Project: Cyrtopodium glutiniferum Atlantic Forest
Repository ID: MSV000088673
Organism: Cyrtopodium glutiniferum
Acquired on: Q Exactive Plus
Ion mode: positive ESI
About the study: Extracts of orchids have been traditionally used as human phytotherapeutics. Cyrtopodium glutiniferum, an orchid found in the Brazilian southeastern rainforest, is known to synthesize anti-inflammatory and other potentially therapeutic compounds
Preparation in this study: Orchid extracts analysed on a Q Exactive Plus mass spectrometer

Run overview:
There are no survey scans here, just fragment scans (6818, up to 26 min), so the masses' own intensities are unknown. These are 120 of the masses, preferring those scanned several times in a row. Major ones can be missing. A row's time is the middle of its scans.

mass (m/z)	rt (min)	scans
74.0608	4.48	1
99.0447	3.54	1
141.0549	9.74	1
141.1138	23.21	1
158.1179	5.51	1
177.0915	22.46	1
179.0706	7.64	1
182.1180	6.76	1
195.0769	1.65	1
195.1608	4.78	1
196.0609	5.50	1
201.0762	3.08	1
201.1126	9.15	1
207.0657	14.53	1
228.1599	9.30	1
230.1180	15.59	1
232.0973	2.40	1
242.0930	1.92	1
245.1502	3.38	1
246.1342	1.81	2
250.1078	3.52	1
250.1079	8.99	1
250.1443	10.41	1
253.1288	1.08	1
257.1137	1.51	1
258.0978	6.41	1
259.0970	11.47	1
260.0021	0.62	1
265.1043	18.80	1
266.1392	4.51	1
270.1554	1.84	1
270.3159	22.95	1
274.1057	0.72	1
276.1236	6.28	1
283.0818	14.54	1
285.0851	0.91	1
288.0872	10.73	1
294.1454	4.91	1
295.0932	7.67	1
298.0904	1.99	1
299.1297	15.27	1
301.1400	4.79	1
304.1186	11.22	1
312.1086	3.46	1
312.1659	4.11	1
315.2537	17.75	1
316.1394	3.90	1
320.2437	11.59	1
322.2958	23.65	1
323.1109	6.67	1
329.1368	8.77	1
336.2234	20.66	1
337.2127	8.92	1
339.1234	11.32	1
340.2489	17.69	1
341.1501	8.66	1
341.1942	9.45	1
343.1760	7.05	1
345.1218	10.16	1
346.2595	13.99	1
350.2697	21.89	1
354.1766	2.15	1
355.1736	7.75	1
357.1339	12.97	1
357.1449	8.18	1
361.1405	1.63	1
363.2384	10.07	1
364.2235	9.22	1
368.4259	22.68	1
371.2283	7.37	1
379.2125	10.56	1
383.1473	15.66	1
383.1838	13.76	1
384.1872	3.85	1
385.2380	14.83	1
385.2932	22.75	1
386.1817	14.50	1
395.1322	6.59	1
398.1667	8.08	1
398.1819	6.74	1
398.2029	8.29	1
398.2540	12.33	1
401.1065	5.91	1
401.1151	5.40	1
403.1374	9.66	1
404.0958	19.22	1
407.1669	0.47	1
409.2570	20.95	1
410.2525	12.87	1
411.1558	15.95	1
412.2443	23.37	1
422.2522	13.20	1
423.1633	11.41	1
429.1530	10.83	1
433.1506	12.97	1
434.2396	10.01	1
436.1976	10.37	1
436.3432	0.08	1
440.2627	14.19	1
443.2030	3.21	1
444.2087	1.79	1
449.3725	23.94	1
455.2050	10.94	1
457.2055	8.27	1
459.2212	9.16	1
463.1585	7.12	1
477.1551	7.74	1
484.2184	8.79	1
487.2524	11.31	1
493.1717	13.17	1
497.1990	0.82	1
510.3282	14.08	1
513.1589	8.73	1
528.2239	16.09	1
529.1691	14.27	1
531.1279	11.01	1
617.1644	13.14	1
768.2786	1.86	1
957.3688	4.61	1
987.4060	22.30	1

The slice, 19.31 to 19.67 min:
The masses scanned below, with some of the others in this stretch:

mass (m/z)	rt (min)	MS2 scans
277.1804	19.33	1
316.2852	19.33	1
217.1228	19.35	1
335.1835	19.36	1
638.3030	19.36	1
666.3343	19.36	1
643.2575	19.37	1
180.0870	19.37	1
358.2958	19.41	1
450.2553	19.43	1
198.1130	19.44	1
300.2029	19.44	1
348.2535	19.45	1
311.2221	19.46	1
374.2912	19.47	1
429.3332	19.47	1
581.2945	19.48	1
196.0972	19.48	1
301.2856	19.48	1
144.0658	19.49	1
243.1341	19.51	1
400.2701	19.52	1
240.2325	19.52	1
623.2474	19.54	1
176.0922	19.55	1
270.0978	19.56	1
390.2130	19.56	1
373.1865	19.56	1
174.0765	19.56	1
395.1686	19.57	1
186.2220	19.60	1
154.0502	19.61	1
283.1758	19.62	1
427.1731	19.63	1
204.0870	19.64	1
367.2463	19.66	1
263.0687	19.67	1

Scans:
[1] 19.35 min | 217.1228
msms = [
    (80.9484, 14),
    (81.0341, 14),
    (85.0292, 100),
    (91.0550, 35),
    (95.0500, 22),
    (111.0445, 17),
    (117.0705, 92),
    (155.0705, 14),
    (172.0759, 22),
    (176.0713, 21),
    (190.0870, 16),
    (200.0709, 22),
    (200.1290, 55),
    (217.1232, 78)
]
Tentative composition C14H17O2+.
Peaks:
- 81.0341 C5H5O+ (loss of C9H12O)
- 85.0292 C4H5O2+ (loss of C10H12)
- 91.0550 C7H7+ (loss of C7H10O2)
- 95.0500 C6H7O+ (loss of C8H10O)
- 111.0445 C6H7O2+ (loss of C8H10)
- 117.0705 C9H9+ (loss of C5H8O2)
- 217.1232 precursor

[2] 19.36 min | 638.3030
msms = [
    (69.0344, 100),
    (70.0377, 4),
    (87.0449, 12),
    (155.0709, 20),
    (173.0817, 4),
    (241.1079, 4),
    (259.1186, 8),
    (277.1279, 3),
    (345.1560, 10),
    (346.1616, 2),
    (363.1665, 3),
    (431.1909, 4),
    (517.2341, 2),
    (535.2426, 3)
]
[M+NH4]+ of C28H44O15, probably CC(O)CC(=O)OC(C)CC(=O)OC(C)CC(=O)OC(C)CC(=O)OC(C)CC(=O)OC(C)CC(=O)OC(C)CC(=O)O. Likely class: Carboxylic acids and derivatives.
Peaks:
- 69.0344 C4H5O+
- 87.0449 C4H7O2+
- 155.0709 C8H11O3+
- 241.1079 C12H17O5+
- 259.1186 C12H19O6+
- 345.1560 C16H25O8+
Chance of each structure for C28H44O15 [M+NH4]+:
- 0.77 CC(O)CC(=O)OC(C)CC(=O)OC(C)CC(=O)OC(C)CC(=O)OC(C)CC(=O)OC(C)CC(=O)OC(C)CC(=O)O
- 0.23 other

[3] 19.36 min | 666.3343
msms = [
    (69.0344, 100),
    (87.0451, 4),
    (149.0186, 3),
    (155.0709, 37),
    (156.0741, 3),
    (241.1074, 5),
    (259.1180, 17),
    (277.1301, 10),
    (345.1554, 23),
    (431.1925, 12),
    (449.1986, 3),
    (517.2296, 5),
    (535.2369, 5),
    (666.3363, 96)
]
C30H52NO15+; most likely C30H48O15 as [M+NH4]+. No structure assigned. Likely class: Carboxylic acids and derivatives.
Peaks:
- 69.0344 C4H5O+
- 87.0451 C4H7O2+
- 155.0709 C8H11O3+
- 241.1074 C12H17O5+
- 259.1180 C12H19O6+
- 277.1301 C12H21O7+
- 345.1554 C16H25O8+
- 431.1925 C20H31O10+
- 517.2296 C24H37O12+ (loss of C6H15NO3)
- 666.3363 precursor
Chance of each structure for C30H48O15 [M+NH4]+:
- 0.22 CCOC(=O)CC(C)OC(=O)CC(C)OC(=O)CC(C)OC(=O)CC(C)OC(=O)CC(C)OC(=O)CC(C)OC(=O)CC(C)O (in silico)
- 0.78 other

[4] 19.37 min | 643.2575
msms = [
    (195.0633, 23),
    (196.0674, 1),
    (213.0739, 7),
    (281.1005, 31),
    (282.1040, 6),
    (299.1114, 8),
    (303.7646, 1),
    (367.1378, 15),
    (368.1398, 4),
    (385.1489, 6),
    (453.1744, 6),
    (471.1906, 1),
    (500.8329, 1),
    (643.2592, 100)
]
Appears at about the same time as scan 2, and together they fit one molecule, C28H44O15, as [M+NH4]+ there and [M+Na]+ here. [M+Na]+ of C28H44O15, probably CC(O)CC(=O)OC(C)CC(=O)OC(C)CC(=O)OC(C)CC(=O)OC(C)CC(=O)OC(C)CC(=O)OC(C)CC(=O)O. Likely class: Carboxylic acids and derivatives.
Peaks:
- 195.0633 C8H12NaO4+
- 213.0739 C8H14NaO5+
- 281.1005 C12H18NaO6+
- 299.1114 C12H20NaO7+
- 367.1378 C16H24NaO8+
- 385.1489 C16H26NaO9+
- 453.1744 C20H30NaO10+ (loss of C8H14O5)
- 643.2592 precursor
Chance of each structure for C28H44O15 [M+Na]+:
- 0.80 CC(O)CC(=O)OC(C)CC(=O)OC(C)CC(=O)OC(C)CC(=O)OC(C)CC(=O)OC(C)CC(=O)OC(C)CC(=O)O
- 0.20 other

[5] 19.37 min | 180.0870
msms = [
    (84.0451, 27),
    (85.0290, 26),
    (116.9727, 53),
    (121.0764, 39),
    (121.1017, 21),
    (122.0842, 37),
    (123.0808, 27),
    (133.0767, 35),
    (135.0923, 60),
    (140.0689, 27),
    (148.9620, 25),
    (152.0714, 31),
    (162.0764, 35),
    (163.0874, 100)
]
C6H14NO5+; most likely C6H13NO5 as [M+H]+. No structure assigned. Much of the strong signal is not assigned to this ion.

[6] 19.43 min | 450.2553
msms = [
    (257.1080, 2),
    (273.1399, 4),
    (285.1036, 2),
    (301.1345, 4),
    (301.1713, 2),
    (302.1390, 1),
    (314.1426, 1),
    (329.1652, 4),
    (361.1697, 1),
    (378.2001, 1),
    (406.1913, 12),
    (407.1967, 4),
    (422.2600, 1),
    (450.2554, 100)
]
Tentative composition C30H32N3O+.

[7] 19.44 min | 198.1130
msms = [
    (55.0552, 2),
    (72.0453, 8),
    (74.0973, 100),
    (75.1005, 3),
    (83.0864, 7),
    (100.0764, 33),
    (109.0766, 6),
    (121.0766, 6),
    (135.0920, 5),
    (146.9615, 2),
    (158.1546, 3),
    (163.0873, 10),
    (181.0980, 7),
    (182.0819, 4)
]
Ion formula C10H16NO3+; adduct and structure open.
Peaks:
- 72.0453 C3H6NO+ (loss of C7H10O2)
- 74.0973 C4H12N+ (loss of C6H4O3)
- 83.0864 C6H11+ (loss of C4H5NO3)
- 100.0764 C5H10NO+ (loss of C5H6O2)

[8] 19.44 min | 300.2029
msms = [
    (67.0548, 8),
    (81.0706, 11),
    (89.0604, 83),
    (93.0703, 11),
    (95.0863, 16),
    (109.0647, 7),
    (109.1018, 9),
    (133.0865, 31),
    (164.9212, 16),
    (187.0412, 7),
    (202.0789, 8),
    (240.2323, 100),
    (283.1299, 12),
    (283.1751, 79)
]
Ion formula C12H30NO7+; adduct and structure open.

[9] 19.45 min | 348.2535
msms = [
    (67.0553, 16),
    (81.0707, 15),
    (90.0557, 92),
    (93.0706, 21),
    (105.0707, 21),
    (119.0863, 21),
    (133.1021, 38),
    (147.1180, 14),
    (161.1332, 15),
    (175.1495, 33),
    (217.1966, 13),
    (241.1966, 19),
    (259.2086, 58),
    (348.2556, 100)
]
Ion formula C21H34NO3+; adduct and structure open. Likely class: Carboxylic acids and derivatives.
Peaks:
- 67.0553 C5H7+
- 81.0707 C6H9+
- 90.0557 C3H8NO2+
- 93.0706 C7H9+
- 105.0707 C8H9+
- 119.0863 C9H11+
- 133.1021 C10H13+
- 147.1180 C11H15+
- 161.1332 C12H17+ (loss of C9H17NO3)
- 175.1495 C13H19+ (loss of C8H15NO3)
- 217.1966 C16H25+ (loss of C5H9NO3)
- 241.1966 C18H25+ (loss of C3H9NO3)
- 348.2556 precursor

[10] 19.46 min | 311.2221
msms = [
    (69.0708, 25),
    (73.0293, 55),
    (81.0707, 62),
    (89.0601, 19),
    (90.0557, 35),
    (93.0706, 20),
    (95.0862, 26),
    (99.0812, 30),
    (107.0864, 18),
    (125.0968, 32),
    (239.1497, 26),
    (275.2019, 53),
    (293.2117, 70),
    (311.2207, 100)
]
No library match. No formula scored well. Losses from the precursor: H2O to 293.2117, 2 H2O to 275.2019. Low-mass fragments fit 125.0968 C8H13O+, 107.0864 C8H11+, 99.0812 C6H11O+, 95.0862 C7H11+, 93.0706 C7H9+, 90.0557 C3H8NO2+, 89.0601 C4H9O2+, 81.0707 C6H9+, 73.0293 C3H5O2+. Often a marker: 89.0601 (polyethylene glycol unit); isomers are possible.

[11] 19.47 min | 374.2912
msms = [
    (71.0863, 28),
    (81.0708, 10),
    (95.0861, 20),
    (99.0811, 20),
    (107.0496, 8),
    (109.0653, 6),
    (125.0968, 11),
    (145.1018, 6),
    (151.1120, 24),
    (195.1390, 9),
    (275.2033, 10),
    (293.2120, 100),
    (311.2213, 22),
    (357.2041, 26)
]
C20H40NO5+; most likely C20H36O5 as [M+NH4]+. No structure assigned.
Peaks:
- 71.0863 C5H11+
- 81.0708 C6H9+
- 95.0861 C7H11+
- 99.0811 C6H11O+
- 107.0496 C7H7O+
- 109.0653 C7H9O+
- 125.0968 C8H13O+
- 145.1018 C11H13+
- 151.1120 C10H15O+
- 195.1390 C12H19O2+
- 293.2120 C18H29O3+

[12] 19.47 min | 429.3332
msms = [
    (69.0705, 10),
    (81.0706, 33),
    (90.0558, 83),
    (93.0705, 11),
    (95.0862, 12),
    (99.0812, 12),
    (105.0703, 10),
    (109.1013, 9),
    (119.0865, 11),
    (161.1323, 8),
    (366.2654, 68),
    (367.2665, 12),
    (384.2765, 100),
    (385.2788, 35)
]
Tentative composition C23H45N2O5+.
Peaks:
- 69.0705 C5H9+
- 81.0706 C6H9+
- 90.0558 C3H8NO2+
- 93.0705 C7H9+
- 95.0862 C7H11+
- 99.0812 C6H11O+
- 105.0703 C8H9+
- 109.1013 C8H13+
- 119.0865 C9H11+
- 366.2654 C21H36NO4+
- 384.2765 C21H38NO5+ (loss of C2H7N)

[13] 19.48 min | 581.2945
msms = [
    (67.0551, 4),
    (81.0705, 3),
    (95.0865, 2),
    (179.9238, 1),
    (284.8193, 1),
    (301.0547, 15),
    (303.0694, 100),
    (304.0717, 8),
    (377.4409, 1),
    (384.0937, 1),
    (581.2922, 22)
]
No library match. Tentative formulas, best first: C28H46NaO11+ 0.45.

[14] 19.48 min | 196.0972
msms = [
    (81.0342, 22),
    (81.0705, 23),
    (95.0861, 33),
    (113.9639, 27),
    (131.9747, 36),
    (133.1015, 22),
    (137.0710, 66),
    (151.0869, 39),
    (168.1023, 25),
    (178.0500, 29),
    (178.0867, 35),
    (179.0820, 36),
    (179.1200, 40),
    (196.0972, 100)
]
Tentative composition C10H14NO3+. This spectrum alone may not be enough to confirm it.

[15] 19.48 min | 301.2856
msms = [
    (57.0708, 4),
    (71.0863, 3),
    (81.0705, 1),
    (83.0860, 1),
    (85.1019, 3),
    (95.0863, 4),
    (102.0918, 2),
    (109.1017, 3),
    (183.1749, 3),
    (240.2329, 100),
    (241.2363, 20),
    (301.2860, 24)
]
[M+H]+ of C17H36N2O2; probably lauramidopropyl dimethylamine oxide, CCCCCCCCCCCC(=O)NCCC[N+](C)(C)[O-] or a near isomer. Likely class: Fatty Acyls.
Peaks:
- 57.0708 C4H9+
- 240.2329 C15H30NO+ (loss of C2H7NO)
- 301.2860 precursor

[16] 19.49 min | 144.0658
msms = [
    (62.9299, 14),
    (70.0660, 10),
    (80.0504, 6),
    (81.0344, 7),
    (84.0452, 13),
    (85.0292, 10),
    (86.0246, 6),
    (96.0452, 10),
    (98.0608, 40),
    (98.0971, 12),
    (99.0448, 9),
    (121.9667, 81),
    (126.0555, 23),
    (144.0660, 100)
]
Ion formula C6H10NO3+; adduct and structure open.
Peaks:
- 70.0660 C4H8N+ (loss of C2H2O3)
- 80.0504 C5H6N+ (loss of CH2O2 + H2O)
- 81.0344 C5H5O+ (loss of CH5NO2)
- 84.0452 C4H6NO+ (loss of C2H4O2)
- 85.0292 C4H5O2+ (loss of C2H5NO)
- 86.0246 C3H4NO2+ (loss of C3H6O)
- 96.0452 C5H6NO+ (loss of CH4O2)
- 98.0608 C5H8NO+ (loss of CH2O2)
- 99.0448 C5H7O2+ (loss of CH3NO)
- 126.0555 C6H8NO2+ (loss of H2O)
- 144.0660 precursor

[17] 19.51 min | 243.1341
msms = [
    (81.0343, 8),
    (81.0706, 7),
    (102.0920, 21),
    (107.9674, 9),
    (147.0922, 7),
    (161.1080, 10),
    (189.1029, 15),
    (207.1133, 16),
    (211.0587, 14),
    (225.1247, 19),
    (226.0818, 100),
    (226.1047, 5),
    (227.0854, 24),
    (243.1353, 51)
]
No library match. No formula scored well. Losses from the precursor: H2O to 225.1247, 2 H2O to 207.1133, 3 H2O to 189.1029. Low-mass fragments fit 102.0920 C5H12NO+, 81.0706 C6H9+, 81.0343 C5H5O+.

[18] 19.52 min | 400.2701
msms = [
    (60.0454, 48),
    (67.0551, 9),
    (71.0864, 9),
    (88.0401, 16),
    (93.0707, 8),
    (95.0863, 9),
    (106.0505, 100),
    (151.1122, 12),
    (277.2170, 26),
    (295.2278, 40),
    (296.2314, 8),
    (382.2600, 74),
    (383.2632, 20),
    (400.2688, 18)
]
C21H38NO6+; most likely C21H37NO6 as [M+H]+. No structure assigned.
Peaks:
- 60.0454 C2H6NO+
- 67.0551 C5H7+
- 71.0864 C5H11+
- 88.0401 C3H6NO2+
- 93.0707 C7H9+
- 95.0863 C7H11+
- 106.0505 C3H8NO3+
- 151.1122 C10H15O+
- 277.2170 C18H29O2+ (loss of C3H9NO4)
- 295.2278 C18H31O3+ (loss of C3H7NO3)
- 382.2600 C21H36NO5+ (loss of H2O)
- 400.2688 precursor

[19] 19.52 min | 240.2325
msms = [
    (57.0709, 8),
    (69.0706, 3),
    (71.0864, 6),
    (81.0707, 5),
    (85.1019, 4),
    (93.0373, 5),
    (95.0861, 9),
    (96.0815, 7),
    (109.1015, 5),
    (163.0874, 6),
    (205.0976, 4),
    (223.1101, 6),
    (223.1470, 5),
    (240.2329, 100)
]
Ion formula C15H30NO+; adduct and structure open.
Peaks:
- 57.0709 C4H9+ (loss of C11H21NO)
- 69.0706 C5H9+ (loss of C10H21NO)
- 71.0864 C5H11+ (loss of C10H19NO)
- 81.0707 C6H9+ (loss of C9H21NO)
- 85.1019 C6H13+ (loss of C9H17NO)
- 95.0861 C7H11+ (loss of C8H19NO)
- 96.0815 C6H10N+ (loss of C9H20O)
- 109.1015 C8H13+ (loss of C7H17NO)
- 240.2329 precursor

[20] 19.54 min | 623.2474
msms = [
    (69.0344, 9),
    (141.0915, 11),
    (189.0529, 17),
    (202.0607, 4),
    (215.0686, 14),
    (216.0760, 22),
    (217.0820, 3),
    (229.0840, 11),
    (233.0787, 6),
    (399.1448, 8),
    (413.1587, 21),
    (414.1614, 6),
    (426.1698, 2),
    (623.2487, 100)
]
C32H40NaO11+; most likely C32H40O11 as [M+Na]+. No structure assigned.
Peaks:
- 69.0344 C4H5O+
- 141.0915 C8H13O2+
- 189.0529 C9H10NaO3+
- 202.0607 C10H11NaO3+•
- 215.0686 C11H12NaO3+
- 216.0760 C11H13NaO3+•
- 229.0840 C12H14NaO3+
- 233.0787 C11H14NaO4+
- 399.1448 C22H23O7+
- 413.1587 C21H26NaO7+
- 623.2487 precursor

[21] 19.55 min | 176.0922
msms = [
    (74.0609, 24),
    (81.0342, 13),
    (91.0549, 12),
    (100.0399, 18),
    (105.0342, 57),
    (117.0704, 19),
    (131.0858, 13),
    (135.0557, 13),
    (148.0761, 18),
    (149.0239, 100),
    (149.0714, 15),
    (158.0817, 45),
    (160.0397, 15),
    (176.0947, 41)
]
C7H14NO4+; most likely C7H13NO4 as [M+H]+. No structure assigned.

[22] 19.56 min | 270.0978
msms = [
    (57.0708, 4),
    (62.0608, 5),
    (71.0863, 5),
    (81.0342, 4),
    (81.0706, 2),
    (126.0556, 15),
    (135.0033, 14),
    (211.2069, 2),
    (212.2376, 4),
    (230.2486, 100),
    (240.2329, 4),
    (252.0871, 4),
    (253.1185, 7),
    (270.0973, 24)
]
Tentative composition C12H16NO6+. This spectrum alone may not be enough to confirm it. Much of the strong signal is not assigned to this ion.

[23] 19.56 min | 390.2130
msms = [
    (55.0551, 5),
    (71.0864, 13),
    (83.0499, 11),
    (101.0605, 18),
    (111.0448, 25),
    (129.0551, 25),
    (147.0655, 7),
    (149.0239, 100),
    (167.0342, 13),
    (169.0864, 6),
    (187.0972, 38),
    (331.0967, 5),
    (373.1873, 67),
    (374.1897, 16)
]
C18H32NO8+; most likely C18H28O8 as [M+NH4]+. No structure assigned.
Peaks:
- 55.0551 C4H7+
- 71.0864 C5H11+
- 83.0499 C5H7O+
- 101.0605 C5H9O2+
- 111.0448 C6H7O2+
- 129.0551 C6H9O3+
- 147.0655 C6H11O4+
- 149.0239 C8H5O3+
- 167.0342 C8H7O4+
- 169.0864 C9H13O3+
- 187.0972 C9H15O4+
- 373.1873 C18H29O8+ (loss of NH3)

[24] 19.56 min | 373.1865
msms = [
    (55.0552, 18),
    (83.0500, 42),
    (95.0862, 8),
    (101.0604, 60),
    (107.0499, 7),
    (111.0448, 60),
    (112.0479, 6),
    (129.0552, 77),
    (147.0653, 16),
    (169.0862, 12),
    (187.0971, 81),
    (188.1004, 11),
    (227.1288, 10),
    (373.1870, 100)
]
Comes out with scan 23, and the two masses fit one molecule, C18H28O8, as [M+NH4]+ there and [M+H]+ here. That would make the ion C18H29O8+.
Peaks:
- 55.0552 C4H7+
- 83.0500 C5H7O+
- 95.0862 C7H11+
- 101.0604 C5H9O2+
- 107.0499 C7H7O+
- 111.0448 C6H7O2+
- 129.0552 C6H9O3+
- 147.0653 C6H11O4+
- 169.0862 C9H13O3+
- 187.0971 C9H15O4+ (loss of C9H14O4)
- 227.1288 C12H19O4+ (loss of C6H10O4)
- 373.1870 precursor

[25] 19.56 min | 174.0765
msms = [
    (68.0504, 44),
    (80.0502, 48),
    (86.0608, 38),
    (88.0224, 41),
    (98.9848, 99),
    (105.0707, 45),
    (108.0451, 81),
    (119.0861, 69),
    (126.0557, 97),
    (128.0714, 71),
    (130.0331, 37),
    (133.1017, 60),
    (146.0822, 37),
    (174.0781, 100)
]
Tentative composition C7H12NO4+.
Peaks:
- 68.0504 C4H6N+ (loss of C3H6O4)
- 80.0502 C5H6N+ (loss of C2H6O4)
- 86.0608 C4H8NO+ (loss of C3H4O3)
- 108.0451 C6H6NO+
- 126.0557 C6H8NO2+ (loss of CH4O2)
- 128.0714 C6H10NO2+ (loss of CH2O2)
- 146.0822 C6H12NO3+ (loss of CO)
- 174.0781 precursor

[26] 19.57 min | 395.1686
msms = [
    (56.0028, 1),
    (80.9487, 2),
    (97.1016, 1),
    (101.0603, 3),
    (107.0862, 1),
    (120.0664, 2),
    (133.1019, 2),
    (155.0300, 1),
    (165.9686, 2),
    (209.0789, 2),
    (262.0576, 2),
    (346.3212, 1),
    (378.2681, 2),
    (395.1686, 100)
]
Comes out with scan 23, and together they fit one molecule, C18H28O8, as [M+NH4]+ there and [M+Na]+ here. That would make the ion C18H28NaO8+.

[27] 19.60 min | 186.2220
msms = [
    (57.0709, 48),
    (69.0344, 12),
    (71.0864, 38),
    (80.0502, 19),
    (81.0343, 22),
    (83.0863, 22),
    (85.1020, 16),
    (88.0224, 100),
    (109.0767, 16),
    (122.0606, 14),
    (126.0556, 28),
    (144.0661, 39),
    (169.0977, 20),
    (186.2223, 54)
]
Ion formula C12H28N+; adduct and structure open. Much of the strong signal is not assigned to this ion.

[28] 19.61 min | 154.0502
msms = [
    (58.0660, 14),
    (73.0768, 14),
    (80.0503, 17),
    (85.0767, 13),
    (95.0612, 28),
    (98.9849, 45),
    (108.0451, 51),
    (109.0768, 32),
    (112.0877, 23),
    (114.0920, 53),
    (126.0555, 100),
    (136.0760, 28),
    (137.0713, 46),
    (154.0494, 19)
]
C7H8NO3+; most likely C7H7NO3 as [M+H]+. No structure assigned. Much of the strong signal is not assigned to this ion.

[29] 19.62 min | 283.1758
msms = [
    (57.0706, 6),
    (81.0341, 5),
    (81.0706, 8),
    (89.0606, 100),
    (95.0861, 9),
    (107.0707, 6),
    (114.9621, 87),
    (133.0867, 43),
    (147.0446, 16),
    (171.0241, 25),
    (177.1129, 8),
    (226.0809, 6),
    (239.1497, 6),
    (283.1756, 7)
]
Hexaethylene glycol, OCCOCCOCCOCCOCCOCCO; C12H26O7, [M+H]+. No standard was run. Likely class: Organooxygen compounds.
Peaks:
- 57.0706 C4H9+
- 81.0341 C5H5O+
- 81.0706 C6H9+
- 89.0606 C4H9O2+ (*CCOCCO)
- 95.0861 C7H11+
- 107.0707 C4H11O3+ (*OCCOCCO)
- 133.0867 C6H13O3+ (*CCOCCOCCO)
- 177.1129 C8H17O4+ (*CCOCCOCCOCCO)
- 239.1497 C10H23O6+ (loss of C2H4O)
- 283.1756 precursor
Chance of each structure for C12H26O7 [M+H]+:
- 0.93 Hexaethylene glycol, OCCOCCOCCOCCOCCOCCO
- 0.07 other

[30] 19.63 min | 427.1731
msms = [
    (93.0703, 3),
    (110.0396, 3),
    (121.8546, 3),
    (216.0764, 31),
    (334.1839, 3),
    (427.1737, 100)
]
Tentative composition C22H28NaO7+.
Peaks:
- 93.0703 C7H9+
- 216.0764 C11H13NaO3+•
- 427.1737 precursor
Chance of each structure for C22H28O7 [M+Na]+:
- 0.44 C=CCc1cc(OC)c(OC(C)C(O)c2cc(OC)c(O)c(OC)c2)c(OC)c1
- 0.03 C=CCc1cc(OC)c(OC(C)C(O)c2cc(O)c(OC)c(OC)c2)c(OC)c1
- 0.53 other

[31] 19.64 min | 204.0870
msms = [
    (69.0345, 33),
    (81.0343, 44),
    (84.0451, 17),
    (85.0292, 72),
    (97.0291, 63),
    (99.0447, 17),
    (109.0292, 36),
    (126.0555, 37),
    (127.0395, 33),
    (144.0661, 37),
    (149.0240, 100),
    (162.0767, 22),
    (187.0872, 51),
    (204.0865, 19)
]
Ion formula C8H14NO5+; adduct and structure open.
Peaks:
- 69.0345 C4H5O+ (loss of C4H9NO4)
- 81.0343 C5H5O+ (loss of C3H9NO4)
- 84.0451 C4H6NO+ (loss of C4H8O4)
- 85.0292 C4H5O2+ (loss of C4H9NO3)
- 97.0291 C5H5O2+ (loss of C3H9NO3)
- 99.0447 C5H7O2+ (loss of C3H7NO3)
- 109.0292 C6H5O2+
- 126.0555 C6H8NO2+ (loss of C2H6O3)
- 127.0395 C6H7O3+ (loss of C2H7NO2)
- 144.0661 C6H10NO3+ (loss of C2H4O2)
- 162.0767 C6H12NO4+ (loss of C2H2O)
- 204.0865 precursor

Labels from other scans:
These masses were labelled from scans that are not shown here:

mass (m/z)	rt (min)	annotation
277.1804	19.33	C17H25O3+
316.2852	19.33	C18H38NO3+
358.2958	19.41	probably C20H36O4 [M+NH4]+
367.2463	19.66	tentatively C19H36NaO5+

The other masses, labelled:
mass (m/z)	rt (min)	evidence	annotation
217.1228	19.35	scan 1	tentatively C14H17O2+
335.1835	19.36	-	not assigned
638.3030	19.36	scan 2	likely CC(O)CC(=O)OC(C)CC(=O)OC(C)CC(=O)OC(C)CC(=O)OC(C)CC(=O)OC(C)CC(=O)OC(C)CC(=O)O, C28H44O15 [M+NH4]+, usually a lab contaminant
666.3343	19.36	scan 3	probably C30H48O15 [M+NH4]+
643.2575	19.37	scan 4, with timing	probably [M+Na]+ of the molecule that gives 638.3030 (C28H44O15), usually a lab contaminant
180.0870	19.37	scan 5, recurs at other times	probably C6H13NO5 [M+H]+ (the spectrum may be mixed) (perhaps background, or a peak's tail)
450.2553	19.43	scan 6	tentatively C30H32N3O+
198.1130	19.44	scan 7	C10H16NO3+
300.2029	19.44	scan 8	probably C12H30NO7+
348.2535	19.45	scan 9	C21H34NO3+
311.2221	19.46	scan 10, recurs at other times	not assigned (perhaps background, or a peak's tail)
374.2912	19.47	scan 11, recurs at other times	probably C20H36O5 [M+NH4]+ (perhaps background, or a peak's tail)
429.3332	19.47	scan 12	tentatively C23H45N2O5+
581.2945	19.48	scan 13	not assigned
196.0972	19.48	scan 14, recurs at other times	tentatively C10H14NO3+ (perhaps background, or a peak's tail)
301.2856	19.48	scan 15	likely lauramidopropyl dimethylamine oxide or an isomer, C17H36N2O2 [M+H]+, usually a lab contaminant
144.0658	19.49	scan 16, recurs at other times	C6H10NO3+ (perhaps background, or a peak's tail)
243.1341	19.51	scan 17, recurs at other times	not assigned (perhaps background, or a peak's tail)
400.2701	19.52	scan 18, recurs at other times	probably C21H37NO6 [M+H]+ (perhaps background, or a peak's tail)
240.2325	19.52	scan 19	C15H30NO+
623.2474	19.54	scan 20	probably C32H40O11 [M+Na]+
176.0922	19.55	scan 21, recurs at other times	probably C7H13NO4 [M+H]+ (perhaps background, or a peak's tail)
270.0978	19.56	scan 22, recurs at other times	tentatively C12H16NO6+ (the spectrum may be mixed) (perhaps background, or a peak's tail)
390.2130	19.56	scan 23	probably C18H28O8 [M+NH4]+
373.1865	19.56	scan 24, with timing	probably [M+H]+ of the molecule that gives 390.2130 (C18H28O8)
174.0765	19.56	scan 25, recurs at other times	tentatively C7H12NO4+ (perhaps background, or a peak's tail)
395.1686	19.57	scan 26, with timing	probably [M+Na]+ of the molecule that gives 390.2130 (C18H28O8)
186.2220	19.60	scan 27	probably C12H28N+ (the spectrum may be mixed)
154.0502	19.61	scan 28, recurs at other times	probably C7H7NO3 [M+H]+ (the spectrum may be mixed) (perhaps background, or a peak's tail)
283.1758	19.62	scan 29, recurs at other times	Hexaethylene glycol, C12H26O7 [M+H]+, usually a lab contaminant (perhaps background, or a peak's tail)
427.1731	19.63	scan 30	tentatively C22H28NaO7+
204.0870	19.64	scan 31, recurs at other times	C8H14NO5+ (perhaps background, or a peak's tail)
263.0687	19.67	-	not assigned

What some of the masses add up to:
- At 19.36 min, 2 masses probably come from one molecule, likely CC(O)CC(=O)OC(C)CC(=O)OC(C)CC(=O)OC(C)CC(=O)OC(C)CC(=O)OC(C)CC(=O)OC(C)CC(=O)O (C28H44O15), usually a lab contaminant: 638.3030 [M+NH4]+ and 643.2575 [M+Na]+.
- At 19.56 min, 3 masses probably come from one molecule, C18H28O8: 390.2130 [M+NH4]+, 373.1865 [M+H]+ and 395.1686 [M+Na]+.